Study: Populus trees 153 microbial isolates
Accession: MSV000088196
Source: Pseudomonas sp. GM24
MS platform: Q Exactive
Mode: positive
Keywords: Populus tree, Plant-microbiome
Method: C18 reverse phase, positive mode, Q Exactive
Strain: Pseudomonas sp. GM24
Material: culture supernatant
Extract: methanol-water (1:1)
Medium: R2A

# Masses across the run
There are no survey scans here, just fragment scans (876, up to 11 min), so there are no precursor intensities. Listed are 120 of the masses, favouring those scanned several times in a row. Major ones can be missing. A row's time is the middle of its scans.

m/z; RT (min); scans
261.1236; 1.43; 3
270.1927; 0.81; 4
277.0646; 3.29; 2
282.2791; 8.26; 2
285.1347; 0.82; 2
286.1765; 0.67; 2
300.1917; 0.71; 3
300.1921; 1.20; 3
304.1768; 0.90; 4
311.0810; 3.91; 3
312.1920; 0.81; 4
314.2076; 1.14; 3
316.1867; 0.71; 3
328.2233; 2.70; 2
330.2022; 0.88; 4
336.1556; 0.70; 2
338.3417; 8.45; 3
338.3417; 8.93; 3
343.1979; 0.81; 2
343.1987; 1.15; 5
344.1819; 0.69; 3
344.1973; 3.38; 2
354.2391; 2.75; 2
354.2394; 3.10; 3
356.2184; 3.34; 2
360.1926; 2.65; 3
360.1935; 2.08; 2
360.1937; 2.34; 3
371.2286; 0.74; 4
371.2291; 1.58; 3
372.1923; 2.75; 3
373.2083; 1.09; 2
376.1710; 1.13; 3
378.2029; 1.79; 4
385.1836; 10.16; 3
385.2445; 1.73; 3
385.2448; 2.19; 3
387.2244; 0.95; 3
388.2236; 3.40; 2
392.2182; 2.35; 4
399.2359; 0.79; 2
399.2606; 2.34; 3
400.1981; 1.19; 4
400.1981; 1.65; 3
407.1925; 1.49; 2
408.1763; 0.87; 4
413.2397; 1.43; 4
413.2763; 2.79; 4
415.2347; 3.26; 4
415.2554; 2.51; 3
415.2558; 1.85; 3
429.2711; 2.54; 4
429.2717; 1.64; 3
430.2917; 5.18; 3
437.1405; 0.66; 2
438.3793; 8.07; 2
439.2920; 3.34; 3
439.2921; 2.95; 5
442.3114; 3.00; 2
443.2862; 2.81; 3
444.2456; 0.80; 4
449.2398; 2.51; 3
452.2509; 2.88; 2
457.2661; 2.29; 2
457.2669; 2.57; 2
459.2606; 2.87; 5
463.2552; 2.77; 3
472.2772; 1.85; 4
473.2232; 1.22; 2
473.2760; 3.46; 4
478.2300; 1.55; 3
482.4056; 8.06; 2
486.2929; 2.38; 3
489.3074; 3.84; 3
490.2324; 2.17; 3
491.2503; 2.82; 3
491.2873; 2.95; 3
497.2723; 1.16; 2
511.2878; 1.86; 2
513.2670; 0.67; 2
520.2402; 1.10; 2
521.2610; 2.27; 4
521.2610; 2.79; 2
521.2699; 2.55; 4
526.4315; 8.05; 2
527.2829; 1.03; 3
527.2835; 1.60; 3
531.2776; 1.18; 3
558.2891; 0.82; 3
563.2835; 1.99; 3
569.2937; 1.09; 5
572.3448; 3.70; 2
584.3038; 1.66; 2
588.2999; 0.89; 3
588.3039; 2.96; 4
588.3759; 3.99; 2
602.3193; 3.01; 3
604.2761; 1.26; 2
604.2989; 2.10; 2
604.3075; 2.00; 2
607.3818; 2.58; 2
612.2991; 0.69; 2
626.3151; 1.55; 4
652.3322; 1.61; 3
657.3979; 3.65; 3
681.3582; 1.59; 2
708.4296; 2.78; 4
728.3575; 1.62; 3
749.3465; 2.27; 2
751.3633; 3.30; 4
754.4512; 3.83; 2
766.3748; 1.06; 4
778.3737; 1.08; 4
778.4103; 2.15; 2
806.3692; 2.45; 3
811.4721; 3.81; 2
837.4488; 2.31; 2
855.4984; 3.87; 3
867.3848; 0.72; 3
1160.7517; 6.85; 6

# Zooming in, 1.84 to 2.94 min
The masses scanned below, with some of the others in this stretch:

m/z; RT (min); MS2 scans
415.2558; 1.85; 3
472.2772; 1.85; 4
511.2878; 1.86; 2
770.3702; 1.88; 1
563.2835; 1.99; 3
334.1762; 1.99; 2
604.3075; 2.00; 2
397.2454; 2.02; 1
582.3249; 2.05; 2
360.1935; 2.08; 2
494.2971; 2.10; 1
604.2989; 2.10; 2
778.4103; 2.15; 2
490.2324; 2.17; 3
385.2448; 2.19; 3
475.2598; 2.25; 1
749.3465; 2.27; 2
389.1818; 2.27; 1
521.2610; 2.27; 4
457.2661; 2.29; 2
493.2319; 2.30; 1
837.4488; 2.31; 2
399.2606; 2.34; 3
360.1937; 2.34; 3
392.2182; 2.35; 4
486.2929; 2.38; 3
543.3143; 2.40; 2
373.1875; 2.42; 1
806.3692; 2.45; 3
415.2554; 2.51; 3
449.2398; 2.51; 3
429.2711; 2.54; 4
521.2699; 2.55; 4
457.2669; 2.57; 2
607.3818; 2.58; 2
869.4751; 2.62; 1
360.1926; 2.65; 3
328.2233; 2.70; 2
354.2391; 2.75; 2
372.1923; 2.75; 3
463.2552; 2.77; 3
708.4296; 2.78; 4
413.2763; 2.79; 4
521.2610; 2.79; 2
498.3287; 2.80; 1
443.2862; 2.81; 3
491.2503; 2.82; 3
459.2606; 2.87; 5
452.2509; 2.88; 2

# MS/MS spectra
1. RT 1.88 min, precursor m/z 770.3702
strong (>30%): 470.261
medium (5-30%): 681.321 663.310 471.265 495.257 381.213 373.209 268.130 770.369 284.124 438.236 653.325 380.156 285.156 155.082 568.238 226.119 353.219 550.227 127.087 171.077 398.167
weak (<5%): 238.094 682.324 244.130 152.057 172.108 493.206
By mass alone: 171.077 C7H11N2O3+, 155.082 C7H11N2O2+, 127.087 C6H11N2O+.

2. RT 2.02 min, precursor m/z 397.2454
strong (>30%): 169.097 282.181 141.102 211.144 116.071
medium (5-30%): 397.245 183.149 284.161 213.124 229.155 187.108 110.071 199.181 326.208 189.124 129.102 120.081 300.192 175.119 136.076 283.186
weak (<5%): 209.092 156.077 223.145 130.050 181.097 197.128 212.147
Best ion formula, uncertain: C19H33N4O5+. (p = 0.57).
Assigned peaks:
- 110.071 = C5H8N3+
- 116.071 = C5H10NO2+
- 120.081 = C8H10N+
- 136.076 = C8H10NO+
- 141.102 = C7H13N2O+
- 156.077 = C6H10N3O2+
- 169.097 = C8H13N2O2+
- 175.119 = C6H15N4O2+
- 183.149 = C10H19N2O+
- 187.108 = C8H15N2O3+
- 189.124 = C8H17N2O3+
- 199.181 = C11H23N2O+ loss of C8H10N2O4
- 209.092 = C10H13N2O3+ loss of C9H20N2O2
- 211.144 = C11H19N2O2+ loss of C8H14N2O3
- 213.124 = C10H17N2O3+ loss of C9H16N2O2
- 223.145 = C12H19N2O2+ loss of C7H14N2O3
- 229.155 = C11H21N2O3+ loss of C8H12N2O2
- 282.181 = C14H24N3O3+ loss of C5H9NO2
- 284.161 = C13H22N3O4+ loss of C6H11NO
- 300.192 = C14H26N3O4+ loss of C5H7NO
- 326.208 = C16H28N3O4+ loss of C3H5NO
- 397.245 = C19H33N4O5+ precursor

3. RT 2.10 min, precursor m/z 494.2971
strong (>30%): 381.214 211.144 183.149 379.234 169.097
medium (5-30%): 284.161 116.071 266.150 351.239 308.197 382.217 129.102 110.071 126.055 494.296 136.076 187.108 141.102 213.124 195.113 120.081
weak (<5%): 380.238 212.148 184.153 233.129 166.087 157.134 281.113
Tentative formulas, best first: C24H40N5O6+ 0.22. By mass alone: 169.097 C8H13N2O2+, 141.102 C7H13N2O+, 136.076 C8H10NO+, 126.055 C6H8NO2+, 120.081 C8H10N+, 116.071 C5H10NO2+, 110.071 C5H8N3+.

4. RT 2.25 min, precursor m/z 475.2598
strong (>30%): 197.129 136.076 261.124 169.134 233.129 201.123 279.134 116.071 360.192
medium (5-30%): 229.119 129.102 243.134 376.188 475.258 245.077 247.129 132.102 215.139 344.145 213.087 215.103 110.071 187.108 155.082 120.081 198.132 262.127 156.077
By mass alone: 169.134 C9H17N2O+, 156.077 C6H10N3O2+, 155.082 C7H11N2O2+, 136.076 C8H10NO+, 132.102 C6H14NO2+, 120.081 C8H10N+, 116.071 C5H10NO2+, 110.071 C5H8N3+.

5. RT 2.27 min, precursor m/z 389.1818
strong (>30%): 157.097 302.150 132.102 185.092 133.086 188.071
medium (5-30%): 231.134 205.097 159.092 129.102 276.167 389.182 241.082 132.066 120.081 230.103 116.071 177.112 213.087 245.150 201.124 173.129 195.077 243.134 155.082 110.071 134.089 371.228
[M+H]+ of C19H24N4O5; a weak lead is NC(CO)C(=O)N1CCCC1C(=O)NC(Cc1c[nH]c2ccccc12)C(=O)O or something close to it. (p = 0.52).
Possible structures for C19H24N4O5 [M+H]+ (probability):
- 29% NC(CO)C(=O)N1CCCC1C(=O)NC(Cc1c[nH]c2ccccc12)C(=O)O
- 71% something else
Assigned peaks:
- 110.071 = C5H8N3+
- 116.071 = C5H10NO2+
- 120.081 = C8H10N+
- 132.066 = C5H10NO3+
- 132.102 = C6H14NO2+
- 155.082 = C7H11N2O2+
- 157.097 = C7H13N2O2+
- 159.092 = C10H11N2+
- 173.129 = C8H17N2O2+
- 185.092 = C8H13N2O3+
- 188.071 = C11H10NO2+
- 195.077 = C9H11N2O3+ loss of C10H14N2O2
- 201.124 = C9H17N2O3+ loss of C10H8N2O2
- 205.097 = C11H13N2O2+ loss of C8H12N2O3
- 213.087 = C9H13N2O4+ loss of C10H12N2O
- 230.103 = C10H16NO5+ loss of C9H9N3
- 231.134 = C10H19N2O4+ loss of C9H6N2O
- 241.082 = C10H13N2O5+ loss of C9H12N2
- 243.134 = C11H19N2O4+ loss of C8H6N2O
- 245.150 = C11H21N2O4+ loss of C8H4N2O
- 302.150 = C16H20N3O3+ loss of C3H5NO2
- 389.182 = C19H25N4O5+ precursor

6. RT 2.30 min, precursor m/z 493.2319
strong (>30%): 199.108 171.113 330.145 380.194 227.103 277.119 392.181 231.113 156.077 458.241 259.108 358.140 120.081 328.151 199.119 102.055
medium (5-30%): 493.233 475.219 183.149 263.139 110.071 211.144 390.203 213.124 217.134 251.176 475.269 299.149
By mass alone: 171.113 C8H15N2O2+, 156.077 C6H10N3O2+, 120.081 C8H10N+, 110.071 C5H8N3+, 102.055 C4H8NO2+.

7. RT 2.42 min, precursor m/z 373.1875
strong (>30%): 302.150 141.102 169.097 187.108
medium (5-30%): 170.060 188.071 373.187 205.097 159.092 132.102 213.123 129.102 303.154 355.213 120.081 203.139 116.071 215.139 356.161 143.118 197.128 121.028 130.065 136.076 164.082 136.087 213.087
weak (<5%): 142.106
[M+H]+ of C19H24N4O4; a weak lead is CC(N)C(=O)N1CCCC1C(=O)NC(Cc1c[nH]c2ccccc12)C(=O)O or something close to it. (p = 0.52).
Possible structures for C19H24N4O4 [M+H]+ (probability):
- 37% CC(N)C(=O)N1CCCC1C(=O)NC(Cc1c[nH]c2ccccc12)C(=O)O
- 63% something else
Assigned peaks:
- 116.071 = C5H10NO2+
- 120.081 = C8H10N+
- 121.028 = C7H5O2+
- 130.065 = C9H8N+
- 132.102 = C6H14NO2+
- 136.076 = C8H10NO+
- 136.087 = C7H10N3+
- 141.102 = C7H13N2O+
- 143.118 = C7H15N2O+
- 159.092 = C10H11N2+
- 164.082 = C8H10N3O+
- 169.097 = C8H13N2O2+
- 170.060 = C11H8NO+
- 187.108 = C8H15N2O3+ loss of C11H10N2O
- 188.071 = C11H10NO2+ loss of C8H15N3O2
- 197.128 = C10H17N2O2+ loss of C9H8N2O2
- 203.139 = C9H19N2O3+ loss of C10H6N2O
- 205.097 = C11H13N2O2+ loss of C8H12N2O2
- 213.087 = C9H13N2O4+ loss of C10H12N2
- 213.123 = C10H17N2O3+ loss of C9H8N2O
- 215.139 = C10H19N2O3+ loss of C9H6N2O
- 302.150 = C16H20N3O3+ loss of C3H5NO
- 356.161 = C19H22N3O4+ loss of NH3
- 373.187 = C19H25N4O4+ precursor

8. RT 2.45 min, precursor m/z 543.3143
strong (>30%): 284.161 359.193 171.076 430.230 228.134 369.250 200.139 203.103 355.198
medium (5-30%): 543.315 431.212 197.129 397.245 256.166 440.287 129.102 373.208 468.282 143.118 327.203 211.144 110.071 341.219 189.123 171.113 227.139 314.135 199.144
Likely formula C24H42N6O8 ([M+H]+, ion C24H43N6O8+). (p = 0.81).
Assigned peaks:
- 110.071 = C5H8N3+
- 143.118 = C7H15N2O+
- 171.076 = C7H11N2O3+
- 171.113 = C8H15N2O2+
- 189.123 = C8H17N2O3+
- 197.129 = C10H17N2O2+
- 199.144 = C10H19N2O2+
- 200.139 = C9H18N3O2+
- 203.103 = C8H15N2O4+
- 211.144 = C11H19N2O2+
- 227.139 = C11H19N2O3+
- 228.134 = C10H18N3O3+
- 256.166 = C12H22N3O3+
- 284.161 = C13H22N3O4+
- 314.135 = C13H20N3O6+
- 341.219 = C16H29N4O4+
- 355.198 = C16H27N4O5+ loss of C8H16N2O3
- 359.193 = C15H27N4O6+ loss of C9H16N2O2
- 373.208 = C16H29N4O6+ loss of C8H14N2O2
- 397.245 = C19H33N4O5+ loss of C5H10N2O3
- 430.230 = C18H32N5O7+ loss of C6H11NO
- 440.287 = C21H38N5O5+ loss of C3H5NO3
- 468.282 = C22H38N5O6+ loss of C2H5NO2
- 543.315 = C24H43N6O8+ precursor

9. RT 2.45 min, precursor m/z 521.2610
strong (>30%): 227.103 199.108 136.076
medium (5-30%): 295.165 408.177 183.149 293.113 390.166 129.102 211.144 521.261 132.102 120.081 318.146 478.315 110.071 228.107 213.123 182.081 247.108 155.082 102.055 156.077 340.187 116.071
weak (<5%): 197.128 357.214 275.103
Best ion formula, uncertain: C25H37N4O8+. This scan alone may not settle the call. (p = 0.78).
Assigned peaks:
- 102.055 = C4H8NO2+
- 110.071 = C5H8N3+
- 116.071 = C5H10NO2+
- 120.081 = C8H10N+
- 132.102 = C6H14NO2+
- 136.076 = C8H10NO+
- 155.082 = C7H11N2O2+
- 156.077 = C6H10N3O2+
- 182.081 = C9H12NO3+
- 183.149 = C10H19N2O+
- 197.128 = C10H17N2O2+
- 199.108 = C9H15N2O3+
- 211.144 = C11H19N2O2+
- 213.123 = C10H17N2O3+
- 227.103 = C10H15N2O4+
- 247.108 = C13H15N2O3+
- 275.103 = C14H15N2O4+
- 293.113 = C14H17N2O5+
- 295.165 = C15H23N2O4+
- 318.146 = C16H20N3O4+
- 340.187 = C16H26N3O5+ loss of C9H11NO3
- 357.214 = C16H29N4O5+ loss of C9H8O3
- 390.166 = C19H24N3O6+ loss of C6H13NO2
- 408.177 = C19H26N3O7+ loss of C6H11NO
- 521.261 = C25H37N4O8+ precursor

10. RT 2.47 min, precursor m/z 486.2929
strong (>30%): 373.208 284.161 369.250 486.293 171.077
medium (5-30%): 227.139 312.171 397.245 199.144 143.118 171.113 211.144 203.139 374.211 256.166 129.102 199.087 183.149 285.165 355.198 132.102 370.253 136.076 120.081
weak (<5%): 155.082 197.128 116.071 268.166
Likely formula C22H39N5O7 ([M+H]+, ion C22H40N5O7+). (p = 0.88).
Assigned peaks:
- 116.071 = C5H10NO2+
- 120.081 = C8H10N+
- 132.102 = C6H14NO2+
- 136.076 = C8H10NO+
- 143.118 = C7H15N2O+
- 155.082 = C7H11N2O2+
- 171.077 = C7H11N2O3+
- 171.113 = C8H15N2O2+
- 183.149 = C10H19N2O+
- 197.128 = C10H17N2O2+
- 199.087 = C12H11N2O+
- 199.144 = C10H19N2O2+
- 203.139 = C9H19N2O3+
- 211.144 = C11H19N2O2+
- 227.139 = C11H19N2O3+
- 256.166 = C12H22N3O3+
- 268.166 = C13H22N3O3+
- 284.161 = C13H22N3O4+
- 355.198 = C16H27N4O5+ loss of C6H13NO2
- 369.250 = C18H33N4O4+ loss of C4H7NO3
- 373.208 = C16H29N4O6+ loss of C6H11NO
- 397.245 = C19H33N4O5+ loss of C3H7NO2
- 486.293 = C22H40N5O7+ precursor

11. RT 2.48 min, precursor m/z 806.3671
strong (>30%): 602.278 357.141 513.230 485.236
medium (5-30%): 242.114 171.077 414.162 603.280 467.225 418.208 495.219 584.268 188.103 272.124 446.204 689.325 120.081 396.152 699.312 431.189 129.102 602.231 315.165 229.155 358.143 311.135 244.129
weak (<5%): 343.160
By mass alone: 171.077 C7H11N2O3+, 120.081 C8H10N+.

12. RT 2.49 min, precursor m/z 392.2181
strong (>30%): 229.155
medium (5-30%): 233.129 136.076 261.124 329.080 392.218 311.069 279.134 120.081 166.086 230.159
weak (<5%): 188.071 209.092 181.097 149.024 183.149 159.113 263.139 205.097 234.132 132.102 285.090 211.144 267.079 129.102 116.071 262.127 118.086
[M+H]+ of C20H29N3O5; a weak lead is Tyr-Pro-Ile, CCC(C)C(NC(=O)C1CCCN1C(=O)C(N)Cc1ccc(O)cc1)C(=O)O or something close to it. (p = 0.51).
Assigned peaks:
- 120.081 = C8H10N+
- 136.076 = C8H10NO+
- 166.086 = C9H12NO2+
- 188.071 = C11H10NO2+
- 229.155 = C11H21N2O3+ loss of C9H9NO2
- 233.129 = C13H17N2O2+ loss of C7H13NO3
- 261.124 = C14H17N2O3+ loss of C6H13NO2
- 279.134 = C14H19N2O4+ loss of C6H11NO
- 392.218 = C20H30N3O5+ precursor

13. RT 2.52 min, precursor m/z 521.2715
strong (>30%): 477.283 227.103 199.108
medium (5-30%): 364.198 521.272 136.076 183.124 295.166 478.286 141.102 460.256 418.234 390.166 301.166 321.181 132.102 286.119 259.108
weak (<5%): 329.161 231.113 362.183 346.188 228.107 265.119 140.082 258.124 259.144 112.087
Best ion formula, uncertain: C24H37N6O7+. (p = 0.60).
Assigned peaks:
- 132.102 = C6H14NO2+
- 136.076 = C8H10NO+
- 141.102 = C7H13N2O+
- 183.124 = C8H15N4O+
- 199.108 = C9H15N2O3+
- 227.103 = C10H15N2O4+
- 231.113 = C13H15N2O2+
- 259.108 = C14H15N2O3+
- 286.119 = C15H16N3O3+
- 301.166 = C16H21N4O2+
- 321.181 = C17H25N2O4+
- 362.183 = C17H24N5O4+ loss of C7H13NO3
- 364.198 = C17H26N5O4+ loss of C7H11NO3
- 390.166 = C19H24N3O6+ loss of C5H13N3O
- 418.234 = C22H32N3O5+ loss of C2H5N3O2
- 460.256 = C23H34N5O5+ loss of CH3NO2
- 477.283 = C23H37N6O5+ loss of CO2
- 521.272 = C24H37N6O7+ precursor

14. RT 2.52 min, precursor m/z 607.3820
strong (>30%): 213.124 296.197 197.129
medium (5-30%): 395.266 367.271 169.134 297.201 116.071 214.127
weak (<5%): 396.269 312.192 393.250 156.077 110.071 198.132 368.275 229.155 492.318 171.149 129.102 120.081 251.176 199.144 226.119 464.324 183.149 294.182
[M+H]+ of C30H50N6O7; a weak lead is CC(C)C(NC(=O)C1CCCN1)C(=O)NC(C(=O)NC(C(=O)N1CCCC1C(=O)N1CCCC1C(=O)O)C(C)C)C(C)C or something close to it. (p = 0.65).
Assigned peaks:
- 116.071 = C5H10NO2+
- 169.134 = C9H17N2O+
- 197.129 = C10H17N2O2+
- 213.124 = C10H17N2O3+
- 296.197 = C15H26N3O3+
- 312.192 = C15H26N3O4+
- 395.266 = C20H35N4O4+

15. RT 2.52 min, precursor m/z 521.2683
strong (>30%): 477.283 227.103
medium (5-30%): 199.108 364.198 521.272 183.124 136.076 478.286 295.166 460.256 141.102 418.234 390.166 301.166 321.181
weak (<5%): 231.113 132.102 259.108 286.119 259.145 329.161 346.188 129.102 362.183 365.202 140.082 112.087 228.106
By mass alone: 141.102 C7H13N2O+, 136.076 C8H10NO+.

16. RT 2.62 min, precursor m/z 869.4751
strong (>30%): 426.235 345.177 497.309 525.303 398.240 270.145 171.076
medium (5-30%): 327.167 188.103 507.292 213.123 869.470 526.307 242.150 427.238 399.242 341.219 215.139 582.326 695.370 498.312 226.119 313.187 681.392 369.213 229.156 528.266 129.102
By mass alone: 171.076 C7H11N2O3+.

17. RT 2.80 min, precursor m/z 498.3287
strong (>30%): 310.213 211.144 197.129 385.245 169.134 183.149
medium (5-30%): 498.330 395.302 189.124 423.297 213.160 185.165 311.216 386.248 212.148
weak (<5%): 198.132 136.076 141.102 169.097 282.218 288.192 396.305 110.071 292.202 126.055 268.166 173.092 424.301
Likely formula C24H43N5O6 ([M+H]+, ion C24H44N5O6+). (p = 1.00). Class: Polypeptides.
Assigned peaks:
- 136.076 = C8H10NO+
- 141.102 = C7H13N2O+
- 169.097 = C8H13N2O2+
- 169.134 = C9H17N2O+
- 183.149 = C10H19N2O+
- 185.165 = C10H21N2O+
- 189.124 = C8H17N2O3+
- 197.129 = C10H17N2O2+
- 211.144 = C11H19N2O2+
- 213.160 = C11H21N2O2+
- 310.213 = C16H28N3O3+ loss of C8H16N2O3
- 385.245 = C18H33N4O5+ loss of C6H11NO
- 395.302 = C21H39N4O3+ loss of C3H5NO3
- 423.297 = C22H39N4O4+ loss of C2H5NO2
- 498.330 = C24H44N5O6+ precursor

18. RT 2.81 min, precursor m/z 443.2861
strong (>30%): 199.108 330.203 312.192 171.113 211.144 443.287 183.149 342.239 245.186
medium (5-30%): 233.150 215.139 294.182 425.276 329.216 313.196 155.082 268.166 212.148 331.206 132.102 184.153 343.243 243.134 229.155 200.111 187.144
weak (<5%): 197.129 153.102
Likely formula C21H38N4O6 ([M+H]+, ion C21H39N4O6+). (p = 0.99).
Assigned peaks:
- 132.102 = C6H14NO2+
- 153.102 = C8H13N2O+
- 155.082 = C7H11N2O2+
- 171.113 = C8H15N2O2+
- 183.149 = C10H19N2O+
- 187.144 = C9H19N2O2+
- 197.129 = C10H17N2O2+
- 199.108 = C9H15N2O3+
- 211.144 = C11H19N2O2+
- 215.139 = C10H19N2O3+
- 229.155 = C11H21N2O3+
- 233.150 = C10H21N2O4+
- 243.134 = C11H19N2O4+
- 245.186 = C12H25N2O3+ loss of C9H14N2O3
- 268.166 = C13H22N3O3+ loss of C8H17NO3
- 294.182 = C15H24N3O3+ loss of C6H15NO3
- 312.192 = C15H26N3O4+ loss of C6H13NO2
- 330.203 = C15H28N3O5+ loss of C6H11NO
- 342.239 = C17H32N3O4+ loss of C4H7NO2
- 425.276 = C21H37N4O5+ loss of H2O
- 443.287 = C21H39N4O6+ precursor

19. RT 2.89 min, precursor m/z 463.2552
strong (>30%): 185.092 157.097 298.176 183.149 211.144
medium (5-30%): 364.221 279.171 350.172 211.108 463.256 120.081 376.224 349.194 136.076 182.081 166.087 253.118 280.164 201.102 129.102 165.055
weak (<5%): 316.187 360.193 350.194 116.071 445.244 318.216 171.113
Likely formula C23H34N4O6 ([M+H]+, ion C23H35N4O6+). (p = 0.99). Class: Polypeptides.
Assigned peaks:
- 116.071 = C5H10NO2+
- 120.081 = C8H10N+
- 136.076 = C8H10NO+
- 157.097 = C7H13N2O2+
- 165.055 = C9H9O3+
- 166.087 = C9H12NO2+
- 171.113 = C8H15N2O2+
- 182.081 = C9H12NO3+
- 183.149 = C10H19N2O+
- 185.092 = C8H13N2O3+
- 201.102 = C12H13N2O+
- 211.108 = C10H15N2O3+
- 211.144 = C11H19N2O2+
- 253.118 = C12H17N2O4+
- 279.171 = C15H23N2O3+ loss of C8H12N2O3
- 298.176 = C14H24N3O4+ loss of C9H11NO2
- 316.187 = C14H26N3O5+ loss of C9H9NO
- 350.172 = C17H24N3O5+ loss of C6H11NO
- 360.193 = C19H26N3O4+ loss of C4H9NO2
- 376.224 = C20H30N3O4+ loss of C3H5NO2
- 445.244 = C23H33N4O5+ loss of H2O
- 463.256 = C23H35N4O6+ precursor

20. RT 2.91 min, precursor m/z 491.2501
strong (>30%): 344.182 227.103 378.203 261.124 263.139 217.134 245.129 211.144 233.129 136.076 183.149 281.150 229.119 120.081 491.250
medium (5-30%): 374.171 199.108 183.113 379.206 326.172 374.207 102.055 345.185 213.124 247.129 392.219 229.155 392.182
Likely formula C24H34N4O7 ([M+H]+, ion C24H35N4O7+). (p = 0.97).
Assigned peaks:
- 102.055 = C4H8NO2+
- 120.081 = C8H10N+
- 136.076 = C8H10NO+
- 183.113 = C9H15N2O2+
- 183.149 = C10H19N2O+
- 199.108 = C9H15N2O3+
- 211.144 = C11H19N2O2+
- 213.124 = C10H17N2O3+
- 217.134 = C13H17N2O+
- 227.103 = C10H15N2O4+
- 229.119 = C10H17N2O4+
- 229.155 = C11H21N2O3+
- 233.129 = C13H17N2O2+
- 245.129 = C14H17N2O2+
- 247.129 = C10H19N2O5+
- 261.124 = C14H17N2O3+
- 263.139 = C14H19N2O3+
- 281.150 = C14H21N2O4+
- 326.172 = C15H24N3O5+ loss of C9H11NO2
- 344.182 = C15H26N3O6+ loss of C9H9NO
- 374.171 = C19H24N3O5+ loss of C5H11NO2
- 374.207 = C20H28N3O4+ loss of C4H7NO3
- 378.203 = C19H28N3O5+ loss of C5H7NO2
- 392.182 = C19H26N3O6+ loss of C5H9NO
- 392.219 = C20H30N3O5+ loss of C4H5NO2
- 491.250 = C24H35N4O7+ precursor

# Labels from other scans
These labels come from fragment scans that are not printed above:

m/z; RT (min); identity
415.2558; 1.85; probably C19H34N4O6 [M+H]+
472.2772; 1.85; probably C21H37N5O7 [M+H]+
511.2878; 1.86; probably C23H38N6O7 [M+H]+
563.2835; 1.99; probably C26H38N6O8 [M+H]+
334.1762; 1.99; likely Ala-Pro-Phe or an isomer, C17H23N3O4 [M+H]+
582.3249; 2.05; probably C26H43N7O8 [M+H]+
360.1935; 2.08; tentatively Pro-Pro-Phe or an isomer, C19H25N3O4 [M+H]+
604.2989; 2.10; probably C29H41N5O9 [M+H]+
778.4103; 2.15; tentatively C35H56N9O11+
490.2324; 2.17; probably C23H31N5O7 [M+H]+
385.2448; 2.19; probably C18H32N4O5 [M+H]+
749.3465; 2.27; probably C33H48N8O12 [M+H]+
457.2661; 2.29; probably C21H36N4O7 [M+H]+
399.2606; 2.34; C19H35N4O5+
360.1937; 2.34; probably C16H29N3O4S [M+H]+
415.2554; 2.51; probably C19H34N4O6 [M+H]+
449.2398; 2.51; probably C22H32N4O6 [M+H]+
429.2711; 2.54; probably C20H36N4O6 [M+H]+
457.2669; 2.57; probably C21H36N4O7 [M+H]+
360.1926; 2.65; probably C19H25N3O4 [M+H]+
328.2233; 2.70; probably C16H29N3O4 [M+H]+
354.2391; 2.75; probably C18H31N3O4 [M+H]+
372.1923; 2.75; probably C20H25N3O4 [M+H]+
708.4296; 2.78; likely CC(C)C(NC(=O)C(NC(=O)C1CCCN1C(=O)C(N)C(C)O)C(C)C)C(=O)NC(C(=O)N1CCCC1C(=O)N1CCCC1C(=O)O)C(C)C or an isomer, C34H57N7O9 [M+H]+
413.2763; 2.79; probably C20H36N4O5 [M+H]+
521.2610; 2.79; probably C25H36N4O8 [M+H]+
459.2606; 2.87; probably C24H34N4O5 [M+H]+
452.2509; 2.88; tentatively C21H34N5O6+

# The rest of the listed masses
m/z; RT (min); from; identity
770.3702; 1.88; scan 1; not assigned
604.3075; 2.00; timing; probably [M+Na]+ of the molecule that gives 582.3249 (C26H43N7O8)
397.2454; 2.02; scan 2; tentatively C19H33N4O5+
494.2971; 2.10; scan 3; not assigned
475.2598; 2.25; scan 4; not assigned
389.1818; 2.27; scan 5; tentatively NC(CO)C(=O)N1CCCC1C(=O)NC(Cc1c[nH]c2ccccc12)C(=O)O or an isomer, C19H24N4O5 [M+H]+
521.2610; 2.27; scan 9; tentatively C25H37N4O8+
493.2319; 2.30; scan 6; not assigned
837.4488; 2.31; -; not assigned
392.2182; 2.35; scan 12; tentatively Tyr-Pro-Ile or an isomer, C20H29N3O5 [M+H]+
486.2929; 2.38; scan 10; probably C22H39N5O7 [M+H]+
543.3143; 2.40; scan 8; probably C24H42N6O8 [M+H]+
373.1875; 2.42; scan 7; tentatively CC(N)C(=O)N1CCCC1C(=O)NC(Cc1c[nH]c2ccccc12)C(=O)O or an isomer, C19H24N4O4 [M+H]+
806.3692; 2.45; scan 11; not assigned
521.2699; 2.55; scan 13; tentatively C24H37N6O7+
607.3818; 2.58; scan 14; tentatively CC(C)C(NC(=O)C1CCCN1)C(=O)NC(C(=O)NC(C(=O)N1CCCC1C(=O)N1CCCC1C(=O)O)C(C)C)C(C)C or an isomer, C30H50N6O7 [M+H]+
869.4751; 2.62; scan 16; not assigned
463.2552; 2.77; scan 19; probably C23H34N4O6 [M+H]+
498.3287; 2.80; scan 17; probably C24H43N5O6 [M+H]+
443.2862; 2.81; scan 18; probably C21H38N4O6 [M+H]+
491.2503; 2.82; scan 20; probably C24H34N4O7 [M+H]+

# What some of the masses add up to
- At 2.05 min, 2 masses probably come from one molecule, C26H43N7O8: 582.3249 [M+H]+ and 604.3075 [M+Na]+.